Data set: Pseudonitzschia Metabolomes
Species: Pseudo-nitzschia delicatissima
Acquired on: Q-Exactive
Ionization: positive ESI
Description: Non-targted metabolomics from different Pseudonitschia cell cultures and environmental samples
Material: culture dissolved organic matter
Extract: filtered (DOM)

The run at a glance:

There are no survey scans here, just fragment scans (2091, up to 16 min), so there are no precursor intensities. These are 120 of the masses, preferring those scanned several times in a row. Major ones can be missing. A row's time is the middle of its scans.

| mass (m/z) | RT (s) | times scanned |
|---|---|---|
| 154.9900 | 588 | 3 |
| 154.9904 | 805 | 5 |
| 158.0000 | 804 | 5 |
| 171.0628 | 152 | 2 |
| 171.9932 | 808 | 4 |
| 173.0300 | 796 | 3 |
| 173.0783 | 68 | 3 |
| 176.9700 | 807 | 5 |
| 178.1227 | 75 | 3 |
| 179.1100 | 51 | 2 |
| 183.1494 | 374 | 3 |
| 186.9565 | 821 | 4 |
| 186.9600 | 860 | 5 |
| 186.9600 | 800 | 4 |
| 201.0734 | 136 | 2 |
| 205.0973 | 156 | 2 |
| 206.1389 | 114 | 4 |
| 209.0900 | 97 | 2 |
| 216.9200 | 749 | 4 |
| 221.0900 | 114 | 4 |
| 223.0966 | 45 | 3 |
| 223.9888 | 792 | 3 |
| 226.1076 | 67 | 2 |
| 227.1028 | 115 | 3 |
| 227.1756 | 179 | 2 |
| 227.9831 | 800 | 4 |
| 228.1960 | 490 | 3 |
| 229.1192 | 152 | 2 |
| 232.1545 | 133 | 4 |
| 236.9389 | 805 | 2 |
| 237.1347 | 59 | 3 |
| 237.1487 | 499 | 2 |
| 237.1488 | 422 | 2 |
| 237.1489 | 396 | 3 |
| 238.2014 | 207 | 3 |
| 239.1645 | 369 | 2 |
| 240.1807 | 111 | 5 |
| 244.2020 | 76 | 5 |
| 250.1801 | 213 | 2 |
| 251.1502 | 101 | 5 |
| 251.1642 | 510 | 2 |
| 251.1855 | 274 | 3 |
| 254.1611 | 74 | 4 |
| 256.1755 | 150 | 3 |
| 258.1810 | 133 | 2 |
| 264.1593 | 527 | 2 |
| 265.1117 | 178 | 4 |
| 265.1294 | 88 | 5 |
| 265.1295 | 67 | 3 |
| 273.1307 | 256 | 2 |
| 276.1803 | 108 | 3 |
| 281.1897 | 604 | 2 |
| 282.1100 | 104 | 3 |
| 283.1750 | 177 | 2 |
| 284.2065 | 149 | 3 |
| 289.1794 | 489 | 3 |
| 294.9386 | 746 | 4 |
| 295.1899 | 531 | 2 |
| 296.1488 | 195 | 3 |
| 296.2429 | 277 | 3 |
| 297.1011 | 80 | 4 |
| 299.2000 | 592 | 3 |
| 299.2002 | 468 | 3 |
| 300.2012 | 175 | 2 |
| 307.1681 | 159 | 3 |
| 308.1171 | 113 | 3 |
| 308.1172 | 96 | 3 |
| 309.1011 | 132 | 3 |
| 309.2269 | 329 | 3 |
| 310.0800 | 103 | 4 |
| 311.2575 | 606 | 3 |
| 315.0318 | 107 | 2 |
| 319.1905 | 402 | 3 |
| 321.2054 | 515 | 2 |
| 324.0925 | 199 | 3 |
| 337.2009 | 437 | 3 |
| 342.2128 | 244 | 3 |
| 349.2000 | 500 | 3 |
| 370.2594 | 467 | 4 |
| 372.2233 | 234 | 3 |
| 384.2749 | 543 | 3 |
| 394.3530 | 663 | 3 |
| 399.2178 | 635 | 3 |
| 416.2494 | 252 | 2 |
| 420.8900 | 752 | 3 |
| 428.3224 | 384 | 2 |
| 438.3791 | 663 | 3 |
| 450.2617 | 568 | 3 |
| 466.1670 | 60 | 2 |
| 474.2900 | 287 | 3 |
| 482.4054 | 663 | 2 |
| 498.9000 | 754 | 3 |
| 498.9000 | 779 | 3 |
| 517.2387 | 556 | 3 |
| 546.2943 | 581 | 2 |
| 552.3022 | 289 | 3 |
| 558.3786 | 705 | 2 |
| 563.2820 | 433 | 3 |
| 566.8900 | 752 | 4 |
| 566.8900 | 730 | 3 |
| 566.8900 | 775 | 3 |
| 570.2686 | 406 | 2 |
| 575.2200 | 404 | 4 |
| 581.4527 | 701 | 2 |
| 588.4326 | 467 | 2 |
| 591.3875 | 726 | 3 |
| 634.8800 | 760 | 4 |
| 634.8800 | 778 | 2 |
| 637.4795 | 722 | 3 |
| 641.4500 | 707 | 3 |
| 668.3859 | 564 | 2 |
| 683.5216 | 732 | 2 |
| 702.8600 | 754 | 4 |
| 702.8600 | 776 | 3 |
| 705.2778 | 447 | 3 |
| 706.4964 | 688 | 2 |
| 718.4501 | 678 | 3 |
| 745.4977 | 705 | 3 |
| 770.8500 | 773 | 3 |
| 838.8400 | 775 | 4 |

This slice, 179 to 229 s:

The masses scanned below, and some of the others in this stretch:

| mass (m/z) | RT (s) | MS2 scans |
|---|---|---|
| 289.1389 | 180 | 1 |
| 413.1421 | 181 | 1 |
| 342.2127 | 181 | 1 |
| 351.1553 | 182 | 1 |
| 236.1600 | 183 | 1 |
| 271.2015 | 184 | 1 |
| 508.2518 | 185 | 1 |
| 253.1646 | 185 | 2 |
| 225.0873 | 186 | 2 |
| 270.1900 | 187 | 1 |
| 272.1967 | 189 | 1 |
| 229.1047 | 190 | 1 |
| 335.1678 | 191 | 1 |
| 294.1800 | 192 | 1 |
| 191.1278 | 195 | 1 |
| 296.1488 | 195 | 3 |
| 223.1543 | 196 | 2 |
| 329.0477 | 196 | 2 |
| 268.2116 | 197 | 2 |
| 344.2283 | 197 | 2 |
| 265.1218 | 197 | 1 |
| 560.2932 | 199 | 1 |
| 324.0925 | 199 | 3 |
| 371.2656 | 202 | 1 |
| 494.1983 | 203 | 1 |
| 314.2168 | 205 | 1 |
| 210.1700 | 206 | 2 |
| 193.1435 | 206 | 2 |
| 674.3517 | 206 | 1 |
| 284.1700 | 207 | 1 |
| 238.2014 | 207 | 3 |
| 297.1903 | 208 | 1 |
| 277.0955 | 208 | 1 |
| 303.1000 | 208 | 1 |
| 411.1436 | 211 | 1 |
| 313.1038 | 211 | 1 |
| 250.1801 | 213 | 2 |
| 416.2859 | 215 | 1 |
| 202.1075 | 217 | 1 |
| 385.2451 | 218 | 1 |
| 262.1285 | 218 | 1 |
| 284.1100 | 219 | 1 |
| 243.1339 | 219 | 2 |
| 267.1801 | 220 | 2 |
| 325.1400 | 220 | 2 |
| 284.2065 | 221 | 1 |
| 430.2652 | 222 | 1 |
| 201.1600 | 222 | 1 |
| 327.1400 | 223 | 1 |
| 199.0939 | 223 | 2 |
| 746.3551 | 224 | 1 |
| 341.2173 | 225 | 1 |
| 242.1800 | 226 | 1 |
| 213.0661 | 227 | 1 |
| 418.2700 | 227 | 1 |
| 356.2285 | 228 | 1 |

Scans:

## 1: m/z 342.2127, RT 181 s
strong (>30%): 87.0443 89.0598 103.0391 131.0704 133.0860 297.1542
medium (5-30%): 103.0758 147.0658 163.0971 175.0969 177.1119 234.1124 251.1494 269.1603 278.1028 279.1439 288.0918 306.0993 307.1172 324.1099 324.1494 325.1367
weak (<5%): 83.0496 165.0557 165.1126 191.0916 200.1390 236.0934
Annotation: C14H32NO8+; most likely C14H28O8 as [M+NH4]+. No structure assigned.
Annotated peaks: 83.0496 C5H7O+; 87.0443 C4H7O2+; 89.0598 C4H9O2+; 103.0391 C4H7O3+; 103.0758 C5H11O2+; 131.0704 C6H11O3+; 133.0860 C6H13O3+; 147.0658 C6H11O4+; 163.0971 C7H15O4+; 165.0557 C9H9O3+; 165.1126 C7H17O4+; 175.0969 C8H15O4+; 177.1119 C8H17O4+; 251.1494 C11H23O6+; 269.1603 C11H25O7+; 279.1439 C12H23O7+; 297.1542 C12H25O8+

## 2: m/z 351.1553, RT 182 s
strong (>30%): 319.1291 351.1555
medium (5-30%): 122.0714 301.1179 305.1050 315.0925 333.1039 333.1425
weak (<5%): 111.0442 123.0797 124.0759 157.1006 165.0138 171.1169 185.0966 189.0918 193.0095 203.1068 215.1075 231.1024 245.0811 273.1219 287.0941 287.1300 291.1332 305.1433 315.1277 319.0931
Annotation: Tentative composition C17H23N2O6+.

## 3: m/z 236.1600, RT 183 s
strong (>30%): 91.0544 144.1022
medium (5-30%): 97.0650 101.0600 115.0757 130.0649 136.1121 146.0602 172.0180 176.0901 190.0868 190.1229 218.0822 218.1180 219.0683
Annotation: By mass alone: 144.1022 C7H14NO2+, 115.0757 C6H11O2+, 101.0600 C5H9O2+. No confident formula. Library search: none.

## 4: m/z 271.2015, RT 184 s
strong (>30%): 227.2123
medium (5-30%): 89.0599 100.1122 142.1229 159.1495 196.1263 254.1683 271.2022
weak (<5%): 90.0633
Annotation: C14H27N2O3+; most likely C14H26N2O3 as [M+H]+. No structure assigned.
Annotated peaks: 100.1122 C6H14N+; 142.1229 C8H16NO+; 159.1495 C8H19N2O+; 227.2123 C13H27N2O+; 271.2022 precursor

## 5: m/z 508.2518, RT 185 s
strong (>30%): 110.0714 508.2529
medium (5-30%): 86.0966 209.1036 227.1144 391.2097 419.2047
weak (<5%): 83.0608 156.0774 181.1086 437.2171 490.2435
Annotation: C22H34N7O7+; most likely C22H33N7O7 as [M+H]+. No structure assigned. Likely class: Polypeptides.
Ranked candidates for C22H33N7O7 [M+H]+: CCC(C)C(NC(=O)CNC(=O)C1CCC(=O)N1)C(=O)NC(Cc1cnc[nH]1)C(=O)NC(C)C(=O)O (in silico), p=21%; other, p=79%
Annotated peaks: 86.0966 C5H12N+; 110.0714 C5H8N3+; 209.1036 C9H13N4O2+; 227.1144 C9H15N4O3+; 391.2097 C18H27N6O4+; 419.2047 C19H27N6O5+; 508.2529 precursor

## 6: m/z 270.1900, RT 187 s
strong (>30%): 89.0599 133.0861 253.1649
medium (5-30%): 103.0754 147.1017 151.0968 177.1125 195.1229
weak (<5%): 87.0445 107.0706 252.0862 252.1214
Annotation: C11H28NO6+; most likely C11H24O6 as [M+NH4]+. No structure assigned. Likely class: Organooxygen compounds.
Ranked candidates for C11H24O6 [M+NH4]+: CC(CO)OCCOCCOCCOCCO (in silico), p=10%; CC(O)COCCOCCOCCOCCO, p=10%; 2,5,8,11,14-Pentaoxahexadecan-16-ol, COCCOCCOCCOCCOCCO, p=7%; other, p=73%
Annotated peaks: 87.0445 C4H7O2+; 89.0599 C4H9O2+; 103.0754 C5H11O2+; 107.0706 C4H11O3+; 133.0861 C6H13O3+; 147.1017 C7H15O3+; 151.0968 C6H15O4+; 177.1125 C8H17O4+; 195.1229 C8H19O5+; 253.1649 C11H25O6+

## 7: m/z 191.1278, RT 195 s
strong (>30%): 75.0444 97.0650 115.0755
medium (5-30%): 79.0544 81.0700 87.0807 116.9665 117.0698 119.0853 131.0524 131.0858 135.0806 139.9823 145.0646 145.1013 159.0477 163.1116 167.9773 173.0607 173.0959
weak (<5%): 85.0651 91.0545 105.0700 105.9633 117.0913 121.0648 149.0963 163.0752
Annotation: Composition C9H19O4+; not identified further.
Annotated peaks: 75.0444 C3H7O2+; 79.0544 C6H7+; 81.0700 C6H9+; 87.0807 C5H11O+; 97.0650 C6H9O+; 115.0755 C6H11O2+; 119.0853 C9H11+

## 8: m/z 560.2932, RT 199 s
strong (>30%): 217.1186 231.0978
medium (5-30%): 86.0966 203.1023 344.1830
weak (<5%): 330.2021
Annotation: C24H42N5O10+; most likely C24H41N5O10 as [M+H]+. No structure assigned.
Ranked candidates for C24H41N5O10 [M+H]+: CCC(C)C(NC(=O)C(CCC(=O)O)NC(=O)C(N)C(C)O)C(=O)N1CCCC1C(=O)NC(C(=O)O)C(C)O (in silico), p=12%; CC(C)CC(NC(=O)C(CCC(=O)O)NC(=O)C(N)C(C)O)C(=O)N1CCCC1C(=O)NC(C(=O)O)C(C)O (in silico), p=7%; other, p=81%
Annotated peaks: 86.0966 C5H12N+; 203.1023 C8H15N2O4+; 217.1186 C9H17N2O4+; 231.0978 C9H15N2O5+; 344.1830 C15H26N3O6+

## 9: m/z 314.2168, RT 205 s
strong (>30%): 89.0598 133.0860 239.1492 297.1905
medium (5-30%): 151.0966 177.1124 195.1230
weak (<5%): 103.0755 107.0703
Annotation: C13H32NO7+; most likely C13H28O7 as [M+NH4]+. No structure assigned. Likely class: Organooxygen compounds.
Annotated peaks: 89.0598 C4H9O2+; 103.0755 C5H11O2+; 107.0703 C4H11O3+; 133.0860 C6H13O3+; 151.0966 C6H15O4+; 195.1230 C8H19O5+; 239.1492 C10H23O6+; 297.1905 C13H29O7+

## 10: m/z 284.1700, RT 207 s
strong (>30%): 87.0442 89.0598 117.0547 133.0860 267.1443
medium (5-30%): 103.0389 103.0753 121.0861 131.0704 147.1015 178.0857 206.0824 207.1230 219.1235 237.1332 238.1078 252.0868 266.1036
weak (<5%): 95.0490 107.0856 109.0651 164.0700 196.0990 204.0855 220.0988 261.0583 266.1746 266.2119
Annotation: C11H26NO7+; most likely C11H22O7 as [M+NH4]+. No structure assigned.
Annotated peaks: 87.0442 C4H7O2+; 89.0598 C4H9O2+; 103.0389 C4H7O3+; 103.0753 C5H11O2+; 107.0856 C8H11+; 109.0651 C7H9O+; 117.0547 C5H9O3+; 121.0861 C5H13O3+; 131.0704 C6H11O3+; 133.0860 C6H13O3+; 147.1015 C7H15O3+; 207.1230 C9H19O5+; 219.1235 C10H19O5+; 237.1332 C10H21O6+; 267.1443 C11H23O7+

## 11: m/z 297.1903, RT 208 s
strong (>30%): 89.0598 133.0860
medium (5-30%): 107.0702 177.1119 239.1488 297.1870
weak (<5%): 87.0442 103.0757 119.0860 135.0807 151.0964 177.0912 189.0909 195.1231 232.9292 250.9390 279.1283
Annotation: Comes out with scan 9, and the two masses fit one molecule, C13H28O7, as [M+NH4]+ there and [M+H]+ here. The ion is then C13H29O7+.
Annotated peaks: 87.0442 C4H7O2+; 89.0598 C4H9O2+; 103.0757 C5H11O2+; 107.0702 C4H11O3+; 133.0860 C6H13O3+; 151.0964 C6H15O4+; 177.1119 C8H17O4+; 195.1231 C8H19O5+

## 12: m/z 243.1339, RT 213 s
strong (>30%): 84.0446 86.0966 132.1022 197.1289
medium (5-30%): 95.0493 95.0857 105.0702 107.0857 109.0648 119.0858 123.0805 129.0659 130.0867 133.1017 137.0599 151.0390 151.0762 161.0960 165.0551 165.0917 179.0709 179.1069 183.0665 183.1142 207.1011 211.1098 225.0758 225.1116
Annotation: C11H19N2O4+; most likely C11H18N2O4 as [M+H]+. No structure assigned.
Annotated peaks: 84.0446 C4H6NO+; 86.0966 C5H12N+; 95.0493 C6H7O+; 95.0857 C7H11+; 105.0702 C8H9+; 107.0857 C8H11+; 109.0648 C7H9O+; 119.0858 C9H11+; 123.0805 C8H11O+; 129.0659 C5H9N2O2+; 130.0867 C6H12NO2+; 132.1022 C6H14NO2+; 133.1017 C10H13+; 137.0599 C8H9O2+; 151.0390 C8H7O3+; 151.0762 C9H11O2+; 165.0551 C9H9O3+; 165.0917 C10H13O2+; 179.0709 C10H11O3+; 197.1289 C10H17N2O2+

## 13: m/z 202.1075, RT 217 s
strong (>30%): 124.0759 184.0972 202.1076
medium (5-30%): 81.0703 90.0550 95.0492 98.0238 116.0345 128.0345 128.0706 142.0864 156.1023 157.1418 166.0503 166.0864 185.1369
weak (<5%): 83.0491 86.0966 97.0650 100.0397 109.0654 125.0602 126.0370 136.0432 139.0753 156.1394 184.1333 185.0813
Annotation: Composition C9H16NO4+; not identified further.
Annotated peaks: 81.0703 C6H9+; 86.0966 C5H12N+; 90.0550 C3H8NO2+; 95.0492 C6H7O+; 97.0650 C6H9O+; 98.0238 C4H4NO2+; 109.0654 C7H9O+; 116.0345 C4H6NO3+; 124.0759 C7H10NO+; 125.0602 C7H9O2+; 128.0345 C5H6NO3+; 128.0706 C6H10NO2+; 139.0753 C8H11O2+; 142.0864 C7H12NO2+; 156.1023 C8H14NO2+; 166.0864 C9H12NO2+; 184.0972 C9H14NO3+; 185.0813 C9H13O4+; 202.1076 precursor

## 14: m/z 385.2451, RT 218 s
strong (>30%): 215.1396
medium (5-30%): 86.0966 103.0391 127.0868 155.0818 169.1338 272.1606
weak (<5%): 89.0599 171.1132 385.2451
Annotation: C18H33N4O5+; most likely C18H32N4O5 as [M+H]+. No structure assigned. Likely class: Polypeptides.
Ranked candidates for C18H32N4O5 [M+H]+: CCC(C)C(N)C(=O)NCC(=O)N1CCCC1C(=O)NC(C(=O)O)C(C)C (in silico), p=11%; CC(C)CC(N)C(=O)NCC(=O)N1CCCC1C(=O)NC(C(=O)O)C(C)C (in silico), p=11%; other, p=78%
Annotated peaks: 86.0966 C5H12N+; 103.0391 C4H7O3+; 127.0868 C6H11N2O+; 155.0818 C7H11N2O2+; 169.1338 C9H17N2O+; 215.1396 C10H19N2O3+; 272.1606 C12H22N3O4+; 385.2451 precursor

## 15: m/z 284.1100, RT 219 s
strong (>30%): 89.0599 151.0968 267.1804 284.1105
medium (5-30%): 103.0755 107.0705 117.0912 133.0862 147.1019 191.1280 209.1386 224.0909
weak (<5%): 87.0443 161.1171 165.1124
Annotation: C11H19NNaO6+; most likely C11H19NO6 as [M+Na]+. No structure assigned. Another ion of the same compound would help confirm this.
Annotated peaks: 89.0599 C4H9O2+; 103.0755 C5H11O2+; 107.0705 C4H11O3+; 117.0912 C6H13O2+; 133.0862 C6H13O3+; 147.1019 C7H15O3+; 151.0968 C6H15O4+; 161.1171 C8H17O3+; 165.1124 C7H17O4+; 191.1280 C9H19O4+; 284.1105 precursor

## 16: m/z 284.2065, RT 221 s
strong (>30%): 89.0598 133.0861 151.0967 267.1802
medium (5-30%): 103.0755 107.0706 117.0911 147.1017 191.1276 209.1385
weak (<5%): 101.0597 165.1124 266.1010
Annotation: C12H30NO6+; most likely C12H26O6 as [M+NH4]+. No structure assigned.
Ranked candidates for C12H26O6 [M+NH4]+: CC(CO)OCC(C)OCCOCCOCCO (in silico), p=5%; CC(O)COC(C)COCCOCCOCCO (in silico), p=5%; COCCOCCOCCOCCOC(C)CO, p=3%; other, p=87%
Annotated peaks: 89.0598 C4H9O2+; 103.0755 C5H11O2+; 107.0706 C4H11O3+; 117.0911 C6H13O2+; 133.0861 C6H13O3+; 147.1017 C7H15O3+; 151.0967 C6H15O4+; 191.1276 C9H19O4+; 209.1385 C9H21O5+; 267.1802 C12H27O6+

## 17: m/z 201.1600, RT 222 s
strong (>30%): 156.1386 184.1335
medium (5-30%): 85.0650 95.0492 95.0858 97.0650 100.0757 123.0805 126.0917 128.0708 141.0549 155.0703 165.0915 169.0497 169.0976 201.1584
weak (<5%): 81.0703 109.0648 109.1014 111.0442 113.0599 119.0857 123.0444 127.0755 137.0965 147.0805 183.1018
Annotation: C10H21N2O2+; most likely C10H20N2O2 as [M+H]+. No structure assigned.
Annotated peaks: 81.0703 C6H9+; 85.0650 C5H9O+; 95.0492 C6H7O+; 95.0858 C7H11+; 97.0650 C6H9O+; 100.0757 C5H10NO+; 109.0648 C7H9O+; 113.0599 C6H9O2+; 119.0857 C9H11+; 123.0805 C8H11O+; 126.0917 C7H12NO+; 128.0708 C6H10NO2+; 137.0965 C9H13O+; 156.1386 C9H18NO+; 184.1335 C10H18NO2+; 201.1584 precursor

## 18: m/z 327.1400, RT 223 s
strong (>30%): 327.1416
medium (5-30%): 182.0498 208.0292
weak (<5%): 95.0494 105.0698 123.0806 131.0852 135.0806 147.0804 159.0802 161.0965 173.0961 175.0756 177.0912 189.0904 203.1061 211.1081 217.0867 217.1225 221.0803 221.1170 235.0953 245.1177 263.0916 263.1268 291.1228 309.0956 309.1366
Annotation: By mass alone: 135.0806 C9H11O+, 131.0852 C10H11+, 123.0806 C8H11O+, 105.0698 C8H9+, 95.0494 C6H7O+. No confident formula. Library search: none.

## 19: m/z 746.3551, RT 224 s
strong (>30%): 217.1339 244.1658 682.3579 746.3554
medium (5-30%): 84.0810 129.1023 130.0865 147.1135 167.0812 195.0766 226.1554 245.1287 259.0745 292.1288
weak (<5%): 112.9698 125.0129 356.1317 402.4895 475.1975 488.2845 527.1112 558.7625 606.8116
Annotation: C35H52N7O9S+; most likely C35H51N7O9S as [M+H]+. No structure assigned.
Ranked candidates for C35H51N7O9S [M+H]+: CS(=O)CCC(NC(=O)C1CCC(=O)N1)C(=O)N1CCCC1C(=O)NC(Cc1ccccc1)C(=O)N1CCCC1C(=O)NC(CCCCN)C(=O)O (in silico), p=21%; other, p=79%
Annotated peaks: 84.0810 C5H10N+; 129.1023 C6H13N2O+; 130.0865 C6H12NO2+; 147.1135 C6H15N2O2+; 167.0812 C8H11N2O2+; 195.0766 C9H11N2O3+; 217.1339 C13H17N2O+; 226.1554 C11H20N3O2+; 244.1658 C11H22N3O3+; 245.1287 C14H17N2O2+; 292.1288 C14H18N3O4+; 746.3554 precursor

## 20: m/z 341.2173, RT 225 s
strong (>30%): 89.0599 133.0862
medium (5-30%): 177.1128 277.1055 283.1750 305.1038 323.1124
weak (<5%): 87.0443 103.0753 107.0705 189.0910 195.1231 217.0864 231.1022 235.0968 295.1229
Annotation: C15H33O8+; most likely C15H32O8 as [M+H]+. No structure assigned. Likely class: Organooxygen compounds.
Ranked candidates for C15H32O8 [M+H]+: CC(O)COCCOCCOCCOCCOCCOCCO, p=26%; COCCOCCOCCOCCOCCOCCOCCO, p=21%; OCCCOCCOCCOCCOCCOCCOCCO, p=10%; CC(CO)OCCOCCOCCOCCOCCOCCO (in silico), p=8%; other, p=35%
Annotated peaks: 89.0599 C4H9O2+; 107.0705 C4H11O3+; 133.0862 C6H13O3+; 177.1128 C8H17O4+; 283.1750 C12H27O7+

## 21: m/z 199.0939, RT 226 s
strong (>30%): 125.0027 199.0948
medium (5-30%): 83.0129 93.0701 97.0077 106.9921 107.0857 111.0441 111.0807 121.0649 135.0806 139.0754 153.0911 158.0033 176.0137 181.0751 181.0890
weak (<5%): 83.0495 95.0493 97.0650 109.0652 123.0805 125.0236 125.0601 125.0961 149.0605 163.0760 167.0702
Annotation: By mass alone: 125.0601 C7H9O2+, 125.0236 C6H5O3+. No confident formula. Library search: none.

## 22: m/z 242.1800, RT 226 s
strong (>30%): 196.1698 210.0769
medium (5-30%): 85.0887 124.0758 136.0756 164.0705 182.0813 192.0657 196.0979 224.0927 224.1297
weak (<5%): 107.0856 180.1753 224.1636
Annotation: No confident formula. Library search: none.

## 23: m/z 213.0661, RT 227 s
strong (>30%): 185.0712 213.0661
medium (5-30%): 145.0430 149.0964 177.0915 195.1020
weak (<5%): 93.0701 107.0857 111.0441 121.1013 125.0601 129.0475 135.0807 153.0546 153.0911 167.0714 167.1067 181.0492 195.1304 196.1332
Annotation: C12H9N2O2+; most likely C12H8N2O2 as [M+H]+. No structure assigned.
Ranked candidates for C12H8N2O2 [M+H]+: 9H-pyrido[3,4-b]indole-3-carboxylic acid, O=C(O)c1cc2c(cn1)[nH]c1ccccc12, p=22%; other, p=78%
Annotated peaks: 185.0712 C11H9N2O+; 213.0661 precursor

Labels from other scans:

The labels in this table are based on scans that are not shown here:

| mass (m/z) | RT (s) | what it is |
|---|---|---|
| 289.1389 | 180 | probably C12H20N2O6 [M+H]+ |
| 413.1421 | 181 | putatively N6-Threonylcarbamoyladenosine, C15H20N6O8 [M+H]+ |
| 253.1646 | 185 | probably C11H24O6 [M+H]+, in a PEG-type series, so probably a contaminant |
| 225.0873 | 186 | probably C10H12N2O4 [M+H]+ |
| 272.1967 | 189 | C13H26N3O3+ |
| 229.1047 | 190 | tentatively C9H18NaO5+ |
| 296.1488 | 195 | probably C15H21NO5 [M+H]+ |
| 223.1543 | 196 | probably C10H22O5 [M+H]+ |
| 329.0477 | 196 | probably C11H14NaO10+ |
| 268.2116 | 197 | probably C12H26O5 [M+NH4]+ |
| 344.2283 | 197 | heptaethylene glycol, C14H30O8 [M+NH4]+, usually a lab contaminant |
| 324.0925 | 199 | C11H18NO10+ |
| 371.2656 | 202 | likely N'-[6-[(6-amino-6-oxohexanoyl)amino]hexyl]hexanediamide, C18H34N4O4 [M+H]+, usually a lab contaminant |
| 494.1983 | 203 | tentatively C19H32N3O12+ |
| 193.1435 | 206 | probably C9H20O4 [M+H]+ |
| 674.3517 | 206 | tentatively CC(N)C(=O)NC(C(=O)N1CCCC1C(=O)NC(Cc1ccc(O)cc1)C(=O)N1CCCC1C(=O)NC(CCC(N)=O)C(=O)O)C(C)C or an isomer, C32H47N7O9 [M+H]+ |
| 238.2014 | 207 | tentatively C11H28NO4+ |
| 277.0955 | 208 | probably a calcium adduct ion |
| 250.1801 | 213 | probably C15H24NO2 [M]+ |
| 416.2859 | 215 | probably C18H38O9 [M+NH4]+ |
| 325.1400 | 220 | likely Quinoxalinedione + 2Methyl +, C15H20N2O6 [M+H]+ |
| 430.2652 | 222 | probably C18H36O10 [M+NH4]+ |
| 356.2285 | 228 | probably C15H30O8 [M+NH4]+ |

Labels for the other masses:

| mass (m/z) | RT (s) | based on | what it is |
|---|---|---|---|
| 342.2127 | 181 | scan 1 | probably C14H28O8 [M+NH4]+ |
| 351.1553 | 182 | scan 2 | tentatively C17H23N2O6+ |
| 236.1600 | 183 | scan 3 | not assigned |
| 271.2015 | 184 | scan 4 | probably C14H26N2O3 [M+H]+ |
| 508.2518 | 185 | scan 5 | probably C22H33N7O7 [M+H]+ |
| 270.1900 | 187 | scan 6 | probably C11H24O6 [M+NH4]+, in a PEG-type series, so probably a contaminant |
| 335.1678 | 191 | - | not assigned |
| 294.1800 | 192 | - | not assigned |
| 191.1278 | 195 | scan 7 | C9H19O4+ |
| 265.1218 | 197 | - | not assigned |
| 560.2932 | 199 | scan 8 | probably C24H41N5O10 [M+H]+ |
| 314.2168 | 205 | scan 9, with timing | probably [M+NH4]+ of the molecule that gives 297.1903 (C13H28O7), in a PEG-type series, so probably a contaminant |
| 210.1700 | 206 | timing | probably [M+NH4]+ of the molecule that gives 193.1435 (C9H20O4) |
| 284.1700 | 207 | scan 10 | probably C11H22O7 [M+NH4]+, in a PEG-type series, so probably a contaminant |
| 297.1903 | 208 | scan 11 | probably C13H28O7 [M+H]+, in a PEG-type series, so probably a contaminant |
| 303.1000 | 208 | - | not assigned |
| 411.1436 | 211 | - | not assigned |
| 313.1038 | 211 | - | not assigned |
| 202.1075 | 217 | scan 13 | C9H16NO4+ |
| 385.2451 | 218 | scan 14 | probably C18H32N4O5 [M+H]+ |
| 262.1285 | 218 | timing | probably [M+H]+ of the molecule that gives 284.1100 (C11H19NO6) |
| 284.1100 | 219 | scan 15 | probably C11H19NO6 [M+Na]+ |
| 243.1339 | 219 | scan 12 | probably C11H18N2O4 [M+H]+ |
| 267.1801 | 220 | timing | probably [M+H]+ of the molecule that gives 284.2065 (C12H26O6), in a PEG-type series, so probably a contaminant |
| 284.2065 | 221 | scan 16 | probably C12H26O6 [M+NH4]+, in a PEG-type series, so probably a contaminant |
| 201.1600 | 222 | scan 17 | probably C10H20N2O2 [M+H]+ |
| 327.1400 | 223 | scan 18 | not assigned |
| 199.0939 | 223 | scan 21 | not assigned |
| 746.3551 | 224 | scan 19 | probably C35H51N7O9S [M+H]+ |
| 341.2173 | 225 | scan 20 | probably C15H32O8 [M+H]+, in a PEG-type series, so probably a contaminant |
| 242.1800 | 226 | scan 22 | not assigned |
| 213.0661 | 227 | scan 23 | probably C12H8N2O2 [M+H]+ |
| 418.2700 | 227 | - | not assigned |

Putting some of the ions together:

- At 206 s, 2 masses probably come from one molecule, C9H20O4: 193.1435 [M+H]+ and 210.1700 [M+NH4]+.
- At 208 s, 2 masses probably come from one molecule, C13H28O7, in a PEG-type series, so probably a contaminant: 297.1903 [M+H]+ and 314.2168 [M+NH4]+.
- At 219 s, 2 masses probably come from one molecule, C11H19NO6: 284.1100 [M+Na]+ and 262.1285 [M+H]+.
- At 221 s, 2 masses probably come from one molecule, C12H26O6, in a PEG-type series, so probably a contaminant: 284.2065 [M+NH4]+ and 267.1801 [M+H]+.